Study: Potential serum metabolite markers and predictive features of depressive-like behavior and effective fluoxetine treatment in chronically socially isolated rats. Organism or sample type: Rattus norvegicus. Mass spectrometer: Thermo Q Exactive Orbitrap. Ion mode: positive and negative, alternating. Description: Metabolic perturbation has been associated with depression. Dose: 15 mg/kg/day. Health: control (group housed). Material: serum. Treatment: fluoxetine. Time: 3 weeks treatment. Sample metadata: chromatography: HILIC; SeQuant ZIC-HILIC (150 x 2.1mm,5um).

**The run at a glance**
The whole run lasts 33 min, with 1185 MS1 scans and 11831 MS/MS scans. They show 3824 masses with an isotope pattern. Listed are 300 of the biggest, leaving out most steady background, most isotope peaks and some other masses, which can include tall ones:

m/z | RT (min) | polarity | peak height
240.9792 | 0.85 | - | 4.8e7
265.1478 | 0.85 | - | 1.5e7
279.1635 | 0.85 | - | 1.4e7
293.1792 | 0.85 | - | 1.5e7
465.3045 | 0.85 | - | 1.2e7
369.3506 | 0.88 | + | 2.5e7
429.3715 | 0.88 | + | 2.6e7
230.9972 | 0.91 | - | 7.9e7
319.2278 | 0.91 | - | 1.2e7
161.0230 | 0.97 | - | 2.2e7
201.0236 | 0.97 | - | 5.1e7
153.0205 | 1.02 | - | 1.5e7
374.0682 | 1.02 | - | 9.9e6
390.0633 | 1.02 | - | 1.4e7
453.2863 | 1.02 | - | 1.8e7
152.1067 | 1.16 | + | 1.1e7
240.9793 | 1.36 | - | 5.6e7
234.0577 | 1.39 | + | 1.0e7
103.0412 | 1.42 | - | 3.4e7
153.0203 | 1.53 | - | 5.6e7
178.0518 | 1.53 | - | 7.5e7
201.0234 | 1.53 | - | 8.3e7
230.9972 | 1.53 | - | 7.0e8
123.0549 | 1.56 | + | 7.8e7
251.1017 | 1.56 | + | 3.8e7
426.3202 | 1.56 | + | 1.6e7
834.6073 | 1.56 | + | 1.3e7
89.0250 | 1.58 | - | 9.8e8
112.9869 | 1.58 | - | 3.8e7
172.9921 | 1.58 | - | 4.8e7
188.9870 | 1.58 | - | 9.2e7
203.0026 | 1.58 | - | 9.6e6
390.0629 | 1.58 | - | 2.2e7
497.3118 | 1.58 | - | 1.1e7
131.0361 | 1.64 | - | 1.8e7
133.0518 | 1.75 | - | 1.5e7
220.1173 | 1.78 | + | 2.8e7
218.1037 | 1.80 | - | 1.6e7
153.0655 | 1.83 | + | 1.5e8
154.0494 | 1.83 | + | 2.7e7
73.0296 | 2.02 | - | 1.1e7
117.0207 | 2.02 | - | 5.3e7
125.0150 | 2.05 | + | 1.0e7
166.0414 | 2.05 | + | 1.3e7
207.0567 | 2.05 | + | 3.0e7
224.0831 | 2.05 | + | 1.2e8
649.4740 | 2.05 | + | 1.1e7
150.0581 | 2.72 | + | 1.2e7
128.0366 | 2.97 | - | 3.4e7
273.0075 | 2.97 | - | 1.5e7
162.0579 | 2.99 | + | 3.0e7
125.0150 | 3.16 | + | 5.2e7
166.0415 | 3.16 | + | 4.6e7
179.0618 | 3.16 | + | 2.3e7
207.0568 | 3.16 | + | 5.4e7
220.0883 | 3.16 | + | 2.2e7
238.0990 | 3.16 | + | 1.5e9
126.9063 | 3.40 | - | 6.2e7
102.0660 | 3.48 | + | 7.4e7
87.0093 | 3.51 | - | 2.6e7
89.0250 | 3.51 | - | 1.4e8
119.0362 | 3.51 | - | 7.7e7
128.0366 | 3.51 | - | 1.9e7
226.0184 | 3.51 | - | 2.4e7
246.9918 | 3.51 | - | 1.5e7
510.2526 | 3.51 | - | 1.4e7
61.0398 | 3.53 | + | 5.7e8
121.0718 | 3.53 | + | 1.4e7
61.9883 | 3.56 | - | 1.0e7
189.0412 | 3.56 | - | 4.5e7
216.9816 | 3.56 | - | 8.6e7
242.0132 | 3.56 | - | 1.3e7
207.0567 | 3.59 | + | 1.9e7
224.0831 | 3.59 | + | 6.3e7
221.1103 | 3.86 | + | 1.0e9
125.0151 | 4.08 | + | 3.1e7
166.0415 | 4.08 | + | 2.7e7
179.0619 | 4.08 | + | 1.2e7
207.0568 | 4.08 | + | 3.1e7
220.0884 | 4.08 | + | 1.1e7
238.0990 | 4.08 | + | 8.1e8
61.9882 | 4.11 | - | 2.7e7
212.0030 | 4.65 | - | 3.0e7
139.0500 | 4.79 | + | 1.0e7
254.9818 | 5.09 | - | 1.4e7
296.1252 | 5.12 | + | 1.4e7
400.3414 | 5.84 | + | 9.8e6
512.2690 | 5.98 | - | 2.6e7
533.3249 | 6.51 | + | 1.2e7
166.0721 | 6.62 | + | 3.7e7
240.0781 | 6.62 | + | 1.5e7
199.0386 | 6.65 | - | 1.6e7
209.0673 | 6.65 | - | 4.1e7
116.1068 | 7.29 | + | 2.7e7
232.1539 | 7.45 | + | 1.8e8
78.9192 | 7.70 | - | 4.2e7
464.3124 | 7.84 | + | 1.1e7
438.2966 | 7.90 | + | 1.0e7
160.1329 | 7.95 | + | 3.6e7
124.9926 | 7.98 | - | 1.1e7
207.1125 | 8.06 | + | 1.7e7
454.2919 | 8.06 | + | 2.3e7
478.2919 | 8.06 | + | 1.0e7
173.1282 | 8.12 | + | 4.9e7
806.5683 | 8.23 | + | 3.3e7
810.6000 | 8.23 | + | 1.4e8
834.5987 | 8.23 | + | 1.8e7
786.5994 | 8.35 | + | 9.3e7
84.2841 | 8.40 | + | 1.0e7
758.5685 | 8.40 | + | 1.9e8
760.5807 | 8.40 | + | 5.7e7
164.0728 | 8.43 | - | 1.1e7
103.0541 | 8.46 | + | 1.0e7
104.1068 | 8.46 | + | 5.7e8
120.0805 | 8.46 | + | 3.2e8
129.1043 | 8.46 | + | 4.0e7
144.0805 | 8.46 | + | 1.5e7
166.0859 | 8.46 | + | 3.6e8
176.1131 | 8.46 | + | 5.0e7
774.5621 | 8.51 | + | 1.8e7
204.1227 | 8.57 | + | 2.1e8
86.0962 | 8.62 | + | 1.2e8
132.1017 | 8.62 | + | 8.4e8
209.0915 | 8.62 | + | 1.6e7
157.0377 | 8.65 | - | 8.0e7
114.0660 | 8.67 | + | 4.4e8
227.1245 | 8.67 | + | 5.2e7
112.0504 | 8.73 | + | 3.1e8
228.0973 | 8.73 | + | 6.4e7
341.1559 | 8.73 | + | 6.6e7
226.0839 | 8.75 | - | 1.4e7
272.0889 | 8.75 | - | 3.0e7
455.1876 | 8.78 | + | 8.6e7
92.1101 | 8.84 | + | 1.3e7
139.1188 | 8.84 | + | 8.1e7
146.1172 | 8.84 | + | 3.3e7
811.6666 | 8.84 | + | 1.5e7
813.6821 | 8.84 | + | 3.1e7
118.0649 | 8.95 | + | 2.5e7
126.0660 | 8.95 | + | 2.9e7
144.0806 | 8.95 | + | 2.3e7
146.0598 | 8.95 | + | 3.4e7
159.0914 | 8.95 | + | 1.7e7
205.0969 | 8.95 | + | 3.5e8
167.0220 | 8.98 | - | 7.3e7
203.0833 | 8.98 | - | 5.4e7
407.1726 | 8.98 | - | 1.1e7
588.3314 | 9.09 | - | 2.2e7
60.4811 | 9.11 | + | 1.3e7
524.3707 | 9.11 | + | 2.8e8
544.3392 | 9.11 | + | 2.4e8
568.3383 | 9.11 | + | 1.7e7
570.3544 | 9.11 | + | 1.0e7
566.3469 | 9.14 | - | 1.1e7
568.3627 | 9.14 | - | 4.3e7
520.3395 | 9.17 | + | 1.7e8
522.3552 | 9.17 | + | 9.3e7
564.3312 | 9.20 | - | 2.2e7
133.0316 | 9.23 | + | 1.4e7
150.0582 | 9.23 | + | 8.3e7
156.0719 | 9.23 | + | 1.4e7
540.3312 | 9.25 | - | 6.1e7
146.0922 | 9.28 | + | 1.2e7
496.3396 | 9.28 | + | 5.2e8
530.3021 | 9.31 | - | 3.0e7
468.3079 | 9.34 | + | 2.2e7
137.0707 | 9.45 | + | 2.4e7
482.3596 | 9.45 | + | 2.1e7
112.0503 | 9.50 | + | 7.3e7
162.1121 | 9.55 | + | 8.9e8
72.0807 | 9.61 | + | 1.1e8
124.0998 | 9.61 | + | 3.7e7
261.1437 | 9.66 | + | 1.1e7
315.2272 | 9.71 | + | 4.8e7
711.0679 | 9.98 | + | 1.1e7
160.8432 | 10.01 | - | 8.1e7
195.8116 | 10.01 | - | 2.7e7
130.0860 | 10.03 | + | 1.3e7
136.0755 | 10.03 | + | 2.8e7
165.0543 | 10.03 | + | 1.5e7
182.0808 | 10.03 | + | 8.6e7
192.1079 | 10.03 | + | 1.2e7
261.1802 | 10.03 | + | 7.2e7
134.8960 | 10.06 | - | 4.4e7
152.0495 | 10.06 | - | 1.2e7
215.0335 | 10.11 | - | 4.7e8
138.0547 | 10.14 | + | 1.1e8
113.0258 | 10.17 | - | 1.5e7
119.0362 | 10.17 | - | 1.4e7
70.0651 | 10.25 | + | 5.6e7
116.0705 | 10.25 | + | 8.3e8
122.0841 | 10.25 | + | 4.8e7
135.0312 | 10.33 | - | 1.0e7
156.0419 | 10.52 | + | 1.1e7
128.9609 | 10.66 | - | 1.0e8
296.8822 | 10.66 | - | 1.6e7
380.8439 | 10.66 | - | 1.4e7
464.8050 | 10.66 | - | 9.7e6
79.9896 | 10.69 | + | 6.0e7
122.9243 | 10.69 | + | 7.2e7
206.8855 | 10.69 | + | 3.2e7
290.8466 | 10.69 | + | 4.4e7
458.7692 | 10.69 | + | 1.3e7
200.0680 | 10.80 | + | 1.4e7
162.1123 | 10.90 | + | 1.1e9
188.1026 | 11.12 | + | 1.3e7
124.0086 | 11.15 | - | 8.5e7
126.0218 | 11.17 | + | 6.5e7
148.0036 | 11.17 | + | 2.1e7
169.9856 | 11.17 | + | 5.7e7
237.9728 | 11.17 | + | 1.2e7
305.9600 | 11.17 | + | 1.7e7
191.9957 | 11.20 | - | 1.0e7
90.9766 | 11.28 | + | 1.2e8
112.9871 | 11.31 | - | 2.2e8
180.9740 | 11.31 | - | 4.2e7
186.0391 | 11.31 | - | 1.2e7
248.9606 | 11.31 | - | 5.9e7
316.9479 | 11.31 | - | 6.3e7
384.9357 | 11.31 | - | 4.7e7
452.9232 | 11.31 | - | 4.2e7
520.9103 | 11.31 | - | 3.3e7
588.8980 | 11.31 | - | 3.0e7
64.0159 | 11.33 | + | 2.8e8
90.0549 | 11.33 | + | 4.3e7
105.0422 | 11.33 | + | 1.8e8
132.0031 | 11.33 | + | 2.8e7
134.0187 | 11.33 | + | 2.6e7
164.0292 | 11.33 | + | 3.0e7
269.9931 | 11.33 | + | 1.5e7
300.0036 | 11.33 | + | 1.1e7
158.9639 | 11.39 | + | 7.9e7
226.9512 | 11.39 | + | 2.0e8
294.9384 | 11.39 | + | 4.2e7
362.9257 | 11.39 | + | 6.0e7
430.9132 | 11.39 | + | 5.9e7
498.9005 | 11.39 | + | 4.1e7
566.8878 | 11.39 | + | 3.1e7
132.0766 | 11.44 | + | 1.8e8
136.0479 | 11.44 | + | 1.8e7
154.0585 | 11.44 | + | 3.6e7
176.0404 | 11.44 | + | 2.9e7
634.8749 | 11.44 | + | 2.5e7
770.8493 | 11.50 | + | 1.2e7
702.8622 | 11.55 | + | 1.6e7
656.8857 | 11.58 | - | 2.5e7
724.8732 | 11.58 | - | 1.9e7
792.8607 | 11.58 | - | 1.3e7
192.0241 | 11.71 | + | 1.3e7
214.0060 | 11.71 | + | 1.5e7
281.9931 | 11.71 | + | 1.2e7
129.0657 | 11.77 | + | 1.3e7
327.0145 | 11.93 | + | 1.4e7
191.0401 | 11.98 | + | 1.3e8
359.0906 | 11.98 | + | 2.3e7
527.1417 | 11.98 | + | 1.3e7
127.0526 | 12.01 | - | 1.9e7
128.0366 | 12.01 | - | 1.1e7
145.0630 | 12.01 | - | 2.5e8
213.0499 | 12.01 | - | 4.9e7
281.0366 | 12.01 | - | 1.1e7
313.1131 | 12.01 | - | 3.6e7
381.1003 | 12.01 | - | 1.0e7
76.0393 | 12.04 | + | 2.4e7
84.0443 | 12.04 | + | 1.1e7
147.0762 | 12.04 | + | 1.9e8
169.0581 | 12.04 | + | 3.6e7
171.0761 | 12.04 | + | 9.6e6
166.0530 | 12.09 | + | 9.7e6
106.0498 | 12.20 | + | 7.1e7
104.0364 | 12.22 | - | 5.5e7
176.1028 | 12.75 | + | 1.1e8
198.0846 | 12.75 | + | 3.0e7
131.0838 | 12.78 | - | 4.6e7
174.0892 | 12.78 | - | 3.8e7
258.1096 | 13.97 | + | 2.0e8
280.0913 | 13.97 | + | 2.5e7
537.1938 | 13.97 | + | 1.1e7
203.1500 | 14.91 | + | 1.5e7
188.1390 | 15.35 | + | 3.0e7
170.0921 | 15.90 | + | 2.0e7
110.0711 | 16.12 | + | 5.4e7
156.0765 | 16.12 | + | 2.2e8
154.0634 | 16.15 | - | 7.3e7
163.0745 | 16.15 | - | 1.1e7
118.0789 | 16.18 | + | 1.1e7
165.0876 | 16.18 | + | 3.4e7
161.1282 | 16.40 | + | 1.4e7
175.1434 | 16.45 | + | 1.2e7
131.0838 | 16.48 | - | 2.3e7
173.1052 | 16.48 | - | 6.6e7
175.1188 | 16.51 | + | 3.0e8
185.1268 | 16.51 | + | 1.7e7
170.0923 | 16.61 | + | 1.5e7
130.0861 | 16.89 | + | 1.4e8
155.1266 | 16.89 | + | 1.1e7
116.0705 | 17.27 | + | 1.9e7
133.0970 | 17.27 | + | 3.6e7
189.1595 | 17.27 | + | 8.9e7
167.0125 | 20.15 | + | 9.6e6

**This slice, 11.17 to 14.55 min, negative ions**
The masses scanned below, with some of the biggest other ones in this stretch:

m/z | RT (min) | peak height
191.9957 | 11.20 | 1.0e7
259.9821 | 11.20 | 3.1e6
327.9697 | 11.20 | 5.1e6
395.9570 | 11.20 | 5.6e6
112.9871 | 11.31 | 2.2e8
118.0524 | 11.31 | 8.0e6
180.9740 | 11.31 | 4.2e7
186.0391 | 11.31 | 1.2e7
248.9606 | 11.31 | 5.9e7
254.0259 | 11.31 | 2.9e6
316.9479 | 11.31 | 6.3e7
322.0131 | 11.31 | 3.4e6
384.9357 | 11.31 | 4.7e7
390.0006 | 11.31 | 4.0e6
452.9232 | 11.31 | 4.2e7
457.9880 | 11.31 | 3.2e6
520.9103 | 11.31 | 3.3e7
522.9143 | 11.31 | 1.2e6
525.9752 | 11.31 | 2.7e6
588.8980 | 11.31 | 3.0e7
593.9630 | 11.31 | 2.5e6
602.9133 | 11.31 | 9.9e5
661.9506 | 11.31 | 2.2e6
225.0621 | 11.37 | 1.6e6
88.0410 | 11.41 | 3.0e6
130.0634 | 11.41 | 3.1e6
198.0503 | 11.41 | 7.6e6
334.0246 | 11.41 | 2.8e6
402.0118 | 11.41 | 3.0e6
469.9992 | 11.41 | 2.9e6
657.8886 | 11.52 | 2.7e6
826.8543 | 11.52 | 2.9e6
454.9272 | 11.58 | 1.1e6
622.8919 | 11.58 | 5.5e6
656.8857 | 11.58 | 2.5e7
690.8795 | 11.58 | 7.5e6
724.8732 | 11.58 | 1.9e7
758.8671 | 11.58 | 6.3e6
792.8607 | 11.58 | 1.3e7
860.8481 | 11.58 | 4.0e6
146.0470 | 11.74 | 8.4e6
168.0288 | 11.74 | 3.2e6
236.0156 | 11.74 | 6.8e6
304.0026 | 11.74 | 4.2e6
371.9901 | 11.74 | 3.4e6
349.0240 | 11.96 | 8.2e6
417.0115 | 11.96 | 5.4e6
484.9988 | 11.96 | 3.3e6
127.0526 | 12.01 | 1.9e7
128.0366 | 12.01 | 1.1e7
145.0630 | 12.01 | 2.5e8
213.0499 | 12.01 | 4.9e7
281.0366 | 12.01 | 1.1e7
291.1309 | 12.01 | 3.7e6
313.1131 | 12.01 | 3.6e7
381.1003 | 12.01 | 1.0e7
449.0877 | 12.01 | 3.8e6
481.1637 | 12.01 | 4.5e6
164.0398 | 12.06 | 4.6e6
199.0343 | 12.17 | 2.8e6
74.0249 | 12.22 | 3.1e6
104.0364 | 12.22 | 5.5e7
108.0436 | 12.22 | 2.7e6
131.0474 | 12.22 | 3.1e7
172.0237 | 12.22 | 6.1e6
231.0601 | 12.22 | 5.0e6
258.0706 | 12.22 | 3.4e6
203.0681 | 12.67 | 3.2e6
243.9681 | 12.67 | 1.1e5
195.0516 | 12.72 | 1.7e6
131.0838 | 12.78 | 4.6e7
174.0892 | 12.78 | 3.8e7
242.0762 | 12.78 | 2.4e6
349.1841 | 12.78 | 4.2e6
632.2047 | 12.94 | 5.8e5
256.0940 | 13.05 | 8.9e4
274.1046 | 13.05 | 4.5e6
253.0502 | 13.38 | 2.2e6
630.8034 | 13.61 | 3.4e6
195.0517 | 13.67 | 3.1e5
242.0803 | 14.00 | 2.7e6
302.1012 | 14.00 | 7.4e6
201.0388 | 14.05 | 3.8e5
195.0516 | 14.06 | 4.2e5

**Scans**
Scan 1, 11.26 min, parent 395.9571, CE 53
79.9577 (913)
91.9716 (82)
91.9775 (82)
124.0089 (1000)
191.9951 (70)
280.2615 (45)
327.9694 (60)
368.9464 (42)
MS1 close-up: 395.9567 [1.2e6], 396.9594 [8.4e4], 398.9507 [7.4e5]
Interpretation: Reads as inorganic or metal-containing ion. Confidence 0.80.

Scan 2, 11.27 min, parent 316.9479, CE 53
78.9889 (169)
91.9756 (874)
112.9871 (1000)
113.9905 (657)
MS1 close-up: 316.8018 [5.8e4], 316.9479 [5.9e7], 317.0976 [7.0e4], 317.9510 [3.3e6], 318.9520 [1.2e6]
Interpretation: Reads as inorganic or metal-containing ion. Confidence 0.65.

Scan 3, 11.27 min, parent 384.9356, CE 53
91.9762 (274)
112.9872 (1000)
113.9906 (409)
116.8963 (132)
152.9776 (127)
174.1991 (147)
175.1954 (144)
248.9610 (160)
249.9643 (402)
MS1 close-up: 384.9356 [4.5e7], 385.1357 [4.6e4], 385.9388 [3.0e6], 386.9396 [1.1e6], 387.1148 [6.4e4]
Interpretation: Reads as inorganic or metal-containing ion. Confidence 0.80.

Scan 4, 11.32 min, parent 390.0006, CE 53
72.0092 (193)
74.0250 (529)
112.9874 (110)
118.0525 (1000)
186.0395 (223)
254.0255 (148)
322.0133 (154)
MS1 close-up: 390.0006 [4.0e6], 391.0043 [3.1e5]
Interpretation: No confident match or formula.

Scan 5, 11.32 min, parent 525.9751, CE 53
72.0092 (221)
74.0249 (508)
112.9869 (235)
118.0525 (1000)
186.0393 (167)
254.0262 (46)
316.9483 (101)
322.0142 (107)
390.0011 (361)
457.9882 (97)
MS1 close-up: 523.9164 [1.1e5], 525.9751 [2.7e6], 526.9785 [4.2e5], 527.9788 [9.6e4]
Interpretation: No confident match or formula.

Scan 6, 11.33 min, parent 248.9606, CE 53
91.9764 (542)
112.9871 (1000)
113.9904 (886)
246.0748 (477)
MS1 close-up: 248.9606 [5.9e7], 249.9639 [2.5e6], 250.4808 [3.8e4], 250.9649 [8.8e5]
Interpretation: Reads as inorganic or metal-containing ion. A better scan would help confirm this. Confidence 0.78.

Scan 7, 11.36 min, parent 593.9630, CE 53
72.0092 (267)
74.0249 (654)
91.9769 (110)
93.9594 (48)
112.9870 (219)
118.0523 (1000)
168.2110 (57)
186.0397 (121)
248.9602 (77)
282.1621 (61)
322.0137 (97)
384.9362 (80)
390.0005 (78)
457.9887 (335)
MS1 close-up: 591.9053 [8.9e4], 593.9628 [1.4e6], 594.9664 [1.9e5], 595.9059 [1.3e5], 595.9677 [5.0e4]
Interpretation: Unassigned.

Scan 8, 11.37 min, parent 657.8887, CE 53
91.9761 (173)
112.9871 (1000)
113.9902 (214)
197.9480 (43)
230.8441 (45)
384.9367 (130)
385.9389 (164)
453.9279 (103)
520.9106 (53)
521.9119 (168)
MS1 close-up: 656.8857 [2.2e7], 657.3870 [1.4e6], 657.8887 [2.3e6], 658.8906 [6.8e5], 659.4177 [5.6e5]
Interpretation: Reads as inorganic or metal-containing ion. Confidence 0.80.

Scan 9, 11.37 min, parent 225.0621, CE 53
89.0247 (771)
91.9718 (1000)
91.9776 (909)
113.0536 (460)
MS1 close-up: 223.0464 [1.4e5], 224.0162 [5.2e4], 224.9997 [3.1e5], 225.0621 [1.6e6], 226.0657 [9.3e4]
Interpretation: Ion formula probably C8H9N4O4-. This ion alone may not settle the call. Some main peaks are unassigned, so the spectrum may be mixed.

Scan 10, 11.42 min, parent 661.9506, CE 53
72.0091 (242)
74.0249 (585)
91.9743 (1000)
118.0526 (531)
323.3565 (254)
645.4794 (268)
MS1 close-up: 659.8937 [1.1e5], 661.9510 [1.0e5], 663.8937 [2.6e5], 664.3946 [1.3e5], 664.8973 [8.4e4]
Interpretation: No annotation.

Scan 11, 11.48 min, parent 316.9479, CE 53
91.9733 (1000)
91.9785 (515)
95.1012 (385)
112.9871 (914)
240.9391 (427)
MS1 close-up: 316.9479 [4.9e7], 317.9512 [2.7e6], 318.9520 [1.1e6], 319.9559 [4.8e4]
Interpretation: Reads as inorganic or metal-containing ion. Confidence 0.65.

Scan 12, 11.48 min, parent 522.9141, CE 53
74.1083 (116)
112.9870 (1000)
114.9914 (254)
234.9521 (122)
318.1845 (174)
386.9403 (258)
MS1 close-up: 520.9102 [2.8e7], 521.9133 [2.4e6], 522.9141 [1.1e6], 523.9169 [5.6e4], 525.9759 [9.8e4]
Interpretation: Reads as inorganic or metal-containing ion. Confidence 0.80.

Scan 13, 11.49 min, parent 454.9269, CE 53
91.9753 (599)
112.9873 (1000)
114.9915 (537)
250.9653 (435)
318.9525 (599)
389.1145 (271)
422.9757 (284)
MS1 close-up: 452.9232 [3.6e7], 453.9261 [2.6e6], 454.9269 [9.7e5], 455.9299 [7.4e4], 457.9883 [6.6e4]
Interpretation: Reads as inorganic or metal-containing ion. Confidence 0.80.

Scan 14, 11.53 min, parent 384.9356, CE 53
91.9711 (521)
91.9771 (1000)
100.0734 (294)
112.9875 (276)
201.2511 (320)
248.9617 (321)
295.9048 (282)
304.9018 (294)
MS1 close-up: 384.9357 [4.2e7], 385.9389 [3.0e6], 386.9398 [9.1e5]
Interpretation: Reads as inorganic or metal-containing ion. Confidence 0.65.

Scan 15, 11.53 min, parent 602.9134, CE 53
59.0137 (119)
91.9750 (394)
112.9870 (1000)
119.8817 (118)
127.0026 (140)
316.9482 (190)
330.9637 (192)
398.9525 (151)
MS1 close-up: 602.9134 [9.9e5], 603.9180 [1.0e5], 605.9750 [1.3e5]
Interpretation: Reads as inorganic or metal-containing ion. Confidence 0.80.

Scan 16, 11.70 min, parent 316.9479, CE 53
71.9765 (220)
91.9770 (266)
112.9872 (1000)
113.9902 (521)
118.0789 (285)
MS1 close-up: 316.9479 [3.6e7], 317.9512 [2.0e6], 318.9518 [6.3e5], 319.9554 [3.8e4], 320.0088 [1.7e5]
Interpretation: Reads as inorganic or metal-containing ion. Confidence 0.65.

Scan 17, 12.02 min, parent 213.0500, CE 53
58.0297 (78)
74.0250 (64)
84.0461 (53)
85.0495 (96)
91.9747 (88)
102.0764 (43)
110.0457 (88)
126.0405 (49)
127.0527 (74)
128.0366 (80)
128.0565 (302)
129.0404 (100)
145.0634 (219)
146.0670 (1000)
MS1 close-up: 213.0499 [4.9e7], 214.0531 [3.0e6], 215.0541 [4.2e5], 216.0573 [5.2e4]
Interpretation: Unknown.

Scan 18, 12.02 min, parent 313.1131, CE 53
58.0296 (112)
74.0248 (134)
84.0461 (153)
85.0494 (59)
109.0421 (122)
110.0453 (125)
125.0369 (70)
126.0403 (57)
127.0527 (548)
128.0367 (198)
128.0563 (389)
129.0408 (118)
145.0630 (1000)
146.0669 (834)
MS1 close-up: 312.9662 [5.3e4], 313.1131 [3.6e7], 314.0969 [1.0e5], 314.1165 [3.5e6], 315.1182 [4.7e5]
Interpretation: Ion formula probably C10H18N4NaO6-. This ion alone may not settle the call. Confidence 0.78.
Annotated peaks: m/z 58.0296 C2H4NO-; m/z 74.0248 C2H4NO2-; m/z 84.0461 C4H6NO-; m/z 109.0421 C5H5N2O-; m/z 110.0453 C2H8NO4-; m/z 126.0403 C2H8NO5-; m/z 128.0367 C5H6NO3-

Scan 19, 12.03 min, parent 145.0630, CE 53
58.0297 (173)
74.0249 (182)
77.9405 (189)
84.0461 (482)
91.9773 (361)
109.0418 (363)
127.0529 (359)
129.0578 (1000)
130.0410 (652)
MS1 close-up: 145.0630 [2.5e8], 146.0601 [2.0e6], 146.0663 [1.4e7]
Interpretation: Mass differences fit H2O to 127.0529, 2 H2O to 109.0418.

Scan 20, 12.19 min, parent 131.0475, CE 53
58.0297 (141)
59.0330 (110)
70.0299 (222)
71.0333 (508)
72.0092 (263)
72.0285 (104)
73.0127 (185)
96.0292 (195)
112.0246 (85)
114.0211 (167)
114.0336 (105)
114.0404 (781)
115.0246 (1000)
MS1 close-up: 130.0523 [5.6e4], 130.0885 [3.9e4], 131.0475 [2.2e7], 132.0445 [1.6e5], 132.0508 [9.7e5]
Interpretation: Mass differences fit NH3 to 114.0211.

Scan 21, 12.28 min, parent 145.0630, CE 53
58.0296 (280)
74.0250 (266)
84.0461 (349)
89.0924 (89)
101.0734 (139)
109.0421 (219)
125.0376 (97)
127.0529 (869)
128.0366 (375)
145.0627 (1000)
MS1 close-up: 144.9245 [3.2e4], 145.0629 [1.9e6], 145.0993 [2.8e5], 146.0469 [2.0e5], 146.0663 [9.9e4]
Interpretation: C5H9N2O3-; most likely C5H10N2O3 as [M-H]-. No structure assigned.

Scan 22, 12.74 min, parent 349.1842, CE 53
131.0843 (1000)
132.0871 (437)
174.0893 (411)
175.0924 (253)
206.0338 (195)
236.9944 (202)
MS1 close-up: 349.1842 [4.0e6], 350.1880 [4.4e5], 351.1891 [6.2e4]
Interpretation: Ion formula probably C12H25N6O6-. A better scan would help confirm this. Some main peaks are unassigned, so the spectrum may be mixed.

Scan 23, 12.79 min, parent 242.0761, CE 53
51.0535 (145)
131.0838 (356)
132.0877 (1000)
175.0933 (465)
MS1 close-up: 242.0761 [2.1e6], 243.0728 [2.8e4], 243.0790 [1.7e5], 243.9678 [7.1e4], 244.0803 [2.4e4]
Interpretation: Ion formula probably C7H13N3NaO5-. This ion alone may not settle the call.

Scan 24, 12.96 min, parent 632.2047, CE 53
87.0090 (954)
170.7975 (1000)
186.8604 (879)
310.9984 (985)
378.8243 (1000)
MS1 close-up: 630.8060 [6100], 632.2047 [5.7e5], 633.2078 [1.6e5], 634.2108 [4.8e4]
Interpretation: Ion formula probably C23H38NO19-. Some main peaks are unassigned, so the spectrum may be mixed.

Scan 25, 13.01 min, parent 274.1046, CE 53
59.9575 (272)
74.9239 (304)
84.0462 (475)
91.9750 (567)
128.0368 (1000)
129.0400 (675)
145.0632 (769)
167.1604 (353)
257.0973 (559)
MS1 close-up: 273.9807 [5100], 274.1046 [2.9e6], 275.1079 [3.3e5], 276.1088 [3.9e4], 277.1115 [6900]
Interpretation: Ion formula probably C10H16N3O6-. A better scan would help confirm this.

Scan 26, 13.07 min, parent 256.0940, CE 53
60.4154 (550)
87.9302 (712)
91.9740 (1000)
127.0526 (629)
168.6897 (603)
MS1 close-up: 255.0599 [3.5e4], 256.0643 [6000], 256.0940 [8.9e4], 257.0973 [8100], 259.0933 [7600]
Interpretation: Ion formula probably C10H14N3O5-. This ion alone may not settle the call. Some main peaks are unassigned, so the spectrum may be mixed.

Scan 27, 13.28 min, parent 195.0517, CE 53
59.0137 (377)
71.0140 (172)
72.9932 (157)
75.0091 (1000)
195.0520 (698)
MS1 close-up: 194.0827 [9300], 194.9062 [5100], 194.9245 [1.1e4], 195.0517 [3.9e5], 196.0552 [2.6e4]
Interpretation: Ion formula C6H11O7-; adduct and structure open. Confidence 0.92.
Annotated peaks: m/z 59.0137 C2H3O2-; m/z 71.0140 C3H3O2-; m/z 72.9932 C2HO3-; m/z 75.0091 C2H3O3-; m/z 195.0520 precursor

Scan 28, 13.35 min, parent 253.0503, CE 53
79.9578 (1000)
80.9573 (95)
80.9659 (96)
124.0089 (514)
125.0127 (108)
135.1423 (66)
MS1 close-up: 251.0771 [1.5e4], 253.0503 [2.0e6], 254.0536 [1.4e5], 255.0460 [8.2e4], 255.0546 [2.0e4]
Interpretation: Likely calcium adduct ion: CaC9H13N2O4-. Confidence 0.68.

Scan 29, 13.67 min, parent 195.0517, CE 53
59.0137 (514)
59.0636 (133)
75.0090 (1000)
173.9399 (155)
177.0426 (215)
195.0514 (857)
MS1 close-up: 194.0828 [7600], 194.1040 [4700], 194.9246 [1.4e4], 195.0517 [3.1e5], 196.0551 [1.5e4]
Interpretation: Ion formula C6H11O7-; adduct and structure open. Confidence 0.92.
Annotated peaks: m/z 59.0137 C2H3O2-; m/z 75.0090 C2H3O3-; m/z 195.0514 precursor

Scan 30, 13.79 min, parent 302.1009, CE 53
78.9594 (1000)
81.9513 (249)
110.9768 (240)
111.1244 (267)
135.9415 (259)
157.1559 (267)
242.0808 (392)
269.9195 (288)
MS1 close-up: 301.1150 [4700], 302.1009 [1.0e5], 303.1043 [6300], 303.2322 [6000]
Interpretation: Ion formula probably C9H21NO8P-. Some main peaks are unassigned, so the spectrum may be mixed.

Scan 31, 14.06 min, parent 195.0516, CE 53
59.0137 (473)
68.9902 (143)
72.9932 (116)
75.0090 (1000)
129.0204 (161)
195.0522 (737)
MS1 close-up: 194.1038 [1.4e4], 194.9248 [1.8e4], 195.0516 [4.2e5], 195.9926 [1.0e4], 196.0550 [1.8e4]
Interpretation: Ion formula C6H11O7-; adduct and structure open. Confidence 1.00.
Annotated peaks: m/z 59.0137 C2H3O2-; m/z 72.9932 C2HO3-; m/z 75.0090 C2H3O3-; m/z 129.0204 C5H5O4-; m/z 195.0522 precursor

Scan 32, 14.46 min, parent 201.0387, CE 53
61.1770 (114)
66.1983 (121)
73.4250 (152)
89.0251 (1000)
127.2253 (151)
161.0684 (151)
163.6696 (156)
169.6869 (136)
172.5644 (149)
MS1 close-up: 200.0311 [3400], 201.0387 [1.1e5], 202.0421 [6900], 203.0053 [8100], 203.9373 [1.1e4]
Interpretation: Ion formula probably C7H6N4NaO2-. This ion alone may not settle the call. Some main peaks are unassigned, so the spectrum may be mixed.

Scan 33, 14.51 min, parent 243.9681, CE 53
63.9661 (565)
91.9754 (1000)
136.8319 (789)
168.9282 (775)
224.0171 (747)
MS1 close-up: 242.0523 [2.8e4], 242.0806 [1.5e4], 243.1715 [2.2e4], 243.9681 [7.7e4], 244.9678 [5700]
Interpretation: Reads as inorganic or metal-containing ion. Confidence 0.65.

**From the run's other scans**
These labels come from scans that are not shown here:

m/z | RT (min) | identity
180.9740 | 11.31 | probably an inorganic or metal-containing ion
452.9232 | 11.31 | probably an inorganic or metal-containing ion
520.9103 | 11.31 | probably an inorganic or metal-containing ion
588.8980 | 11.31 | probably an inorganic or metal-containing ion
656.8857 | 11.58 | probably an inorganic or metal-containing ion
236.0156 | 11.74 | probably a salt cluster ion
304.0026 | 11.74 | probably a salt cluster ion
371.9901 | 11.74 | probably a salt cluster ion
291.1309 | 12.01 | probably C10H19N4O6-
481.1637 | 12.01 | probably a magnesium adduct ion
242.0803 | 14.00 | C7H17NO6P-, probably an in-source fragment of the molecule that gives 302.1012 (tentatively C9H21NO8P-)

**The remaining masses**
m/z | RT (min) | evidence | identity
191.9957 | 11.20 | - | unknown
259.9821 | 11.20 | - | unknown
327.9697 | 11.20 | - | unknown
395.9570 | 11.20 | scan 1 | probably an inorganic or metal-containing ion
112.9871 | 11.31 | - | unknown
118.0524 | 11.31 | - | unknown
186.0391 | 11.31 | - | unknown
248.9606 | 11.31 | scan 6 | probably an inorganic or metal-containing ion
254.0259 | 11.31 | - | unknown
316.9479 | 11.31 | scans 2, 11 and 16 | probably an inorganic or metal-containing ion
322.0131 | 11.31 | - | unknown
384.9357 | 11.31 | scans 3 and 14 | probably an inorganic or metal-containing ion
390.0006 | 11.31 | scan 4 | unknown
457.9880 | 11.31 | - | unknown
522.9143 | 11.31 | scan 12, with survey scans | probably an isotope peak of 520.9103
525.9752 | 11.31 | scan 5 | unknown
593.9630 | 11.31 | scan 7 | unknown
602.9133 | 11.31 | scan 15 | probably an inorganic or metal-containing ion
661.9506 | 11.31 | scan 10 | unknown
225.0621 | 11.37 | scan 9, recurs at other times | tentatively C8H9N4O4- (the spectrum may be mixed) (perhaps background, or a peak's tail)
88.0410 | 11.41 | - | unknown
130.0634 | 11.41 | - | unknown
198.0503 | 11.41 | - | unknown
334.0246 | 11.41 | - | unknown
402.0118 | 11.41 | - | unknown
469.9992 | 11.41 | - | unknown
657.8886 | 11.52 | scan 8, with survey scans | probably an isotope peak of 656.8857
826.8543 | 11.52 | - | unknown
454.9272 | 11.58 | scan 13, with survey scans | probably an isotope peak of 452.9232
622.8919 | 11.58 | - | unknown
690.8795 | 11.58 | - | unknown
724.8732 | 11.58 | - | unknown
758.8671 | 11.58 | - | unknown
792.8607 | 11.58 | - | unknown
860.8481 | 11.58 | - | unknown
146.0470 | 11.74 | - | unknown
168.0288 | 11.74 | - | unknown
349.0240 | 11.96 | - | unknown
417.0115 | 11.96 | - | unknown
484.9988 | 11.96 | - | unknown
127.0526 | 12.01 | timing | probably an in-source fragment of the molecule that gives 313.1131 (tentatively C10H18N4NaO6-)
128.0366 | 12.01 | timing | probably an in-source fragment of the molecule that gives 313.1131 (tentatively C10H18N4NaO6-)
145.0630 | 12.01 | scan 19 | unknown
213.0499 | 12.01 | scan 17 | unknown
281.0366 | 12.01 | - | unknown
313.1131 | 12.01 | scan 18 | tentatively C10H18N4NaO6-
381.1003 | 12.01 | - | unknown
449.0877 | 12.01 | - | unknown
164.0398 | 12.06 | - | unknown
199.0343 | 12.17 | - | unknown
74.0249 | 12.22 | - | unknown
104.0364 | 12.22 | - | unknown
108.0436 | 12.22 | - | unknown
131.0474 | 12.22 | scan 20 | unknown
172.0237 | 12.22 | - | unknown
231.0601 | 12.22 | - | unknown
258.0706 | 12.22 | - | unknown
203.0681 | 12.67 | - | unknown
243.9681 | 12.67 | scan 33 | probably an inorganic or metal-containing ion
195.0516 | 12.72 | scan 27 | C6H11O7-
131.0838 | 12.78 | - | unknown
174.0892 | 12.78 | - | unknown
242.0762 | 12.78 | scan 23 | tentatively C7H13N3NaO5-
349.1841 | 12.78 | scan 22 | tentatively C12H25N6O6- (the spectrum may be mixed)
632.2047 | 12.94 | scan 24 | tentatively C23H38NO19- (the spectrum may be mixed)
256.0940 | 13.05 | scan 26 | tentatively C10H14N3O5- (the spectrum may be mixed)
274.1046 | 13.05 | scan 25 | tentatively C10H16N3O6-
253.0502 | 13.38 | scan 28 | probably a calcium adduct ion
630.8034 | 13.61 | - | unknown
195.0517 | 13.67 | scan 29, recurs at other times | C6H11O7- (perhaps background, or a peak's tail)
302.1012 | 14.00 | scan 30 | tentatively C9H21NO8P- (the spectrum may be mixed)
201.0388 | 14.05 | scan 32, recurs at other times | tentatively C7H6N4NaO2- (the spectrum may be mixed) (perhaps background, or a peak's tail)
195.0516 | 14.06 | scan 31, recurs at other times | C6H11O7- (perhaps background, or a peak's tail)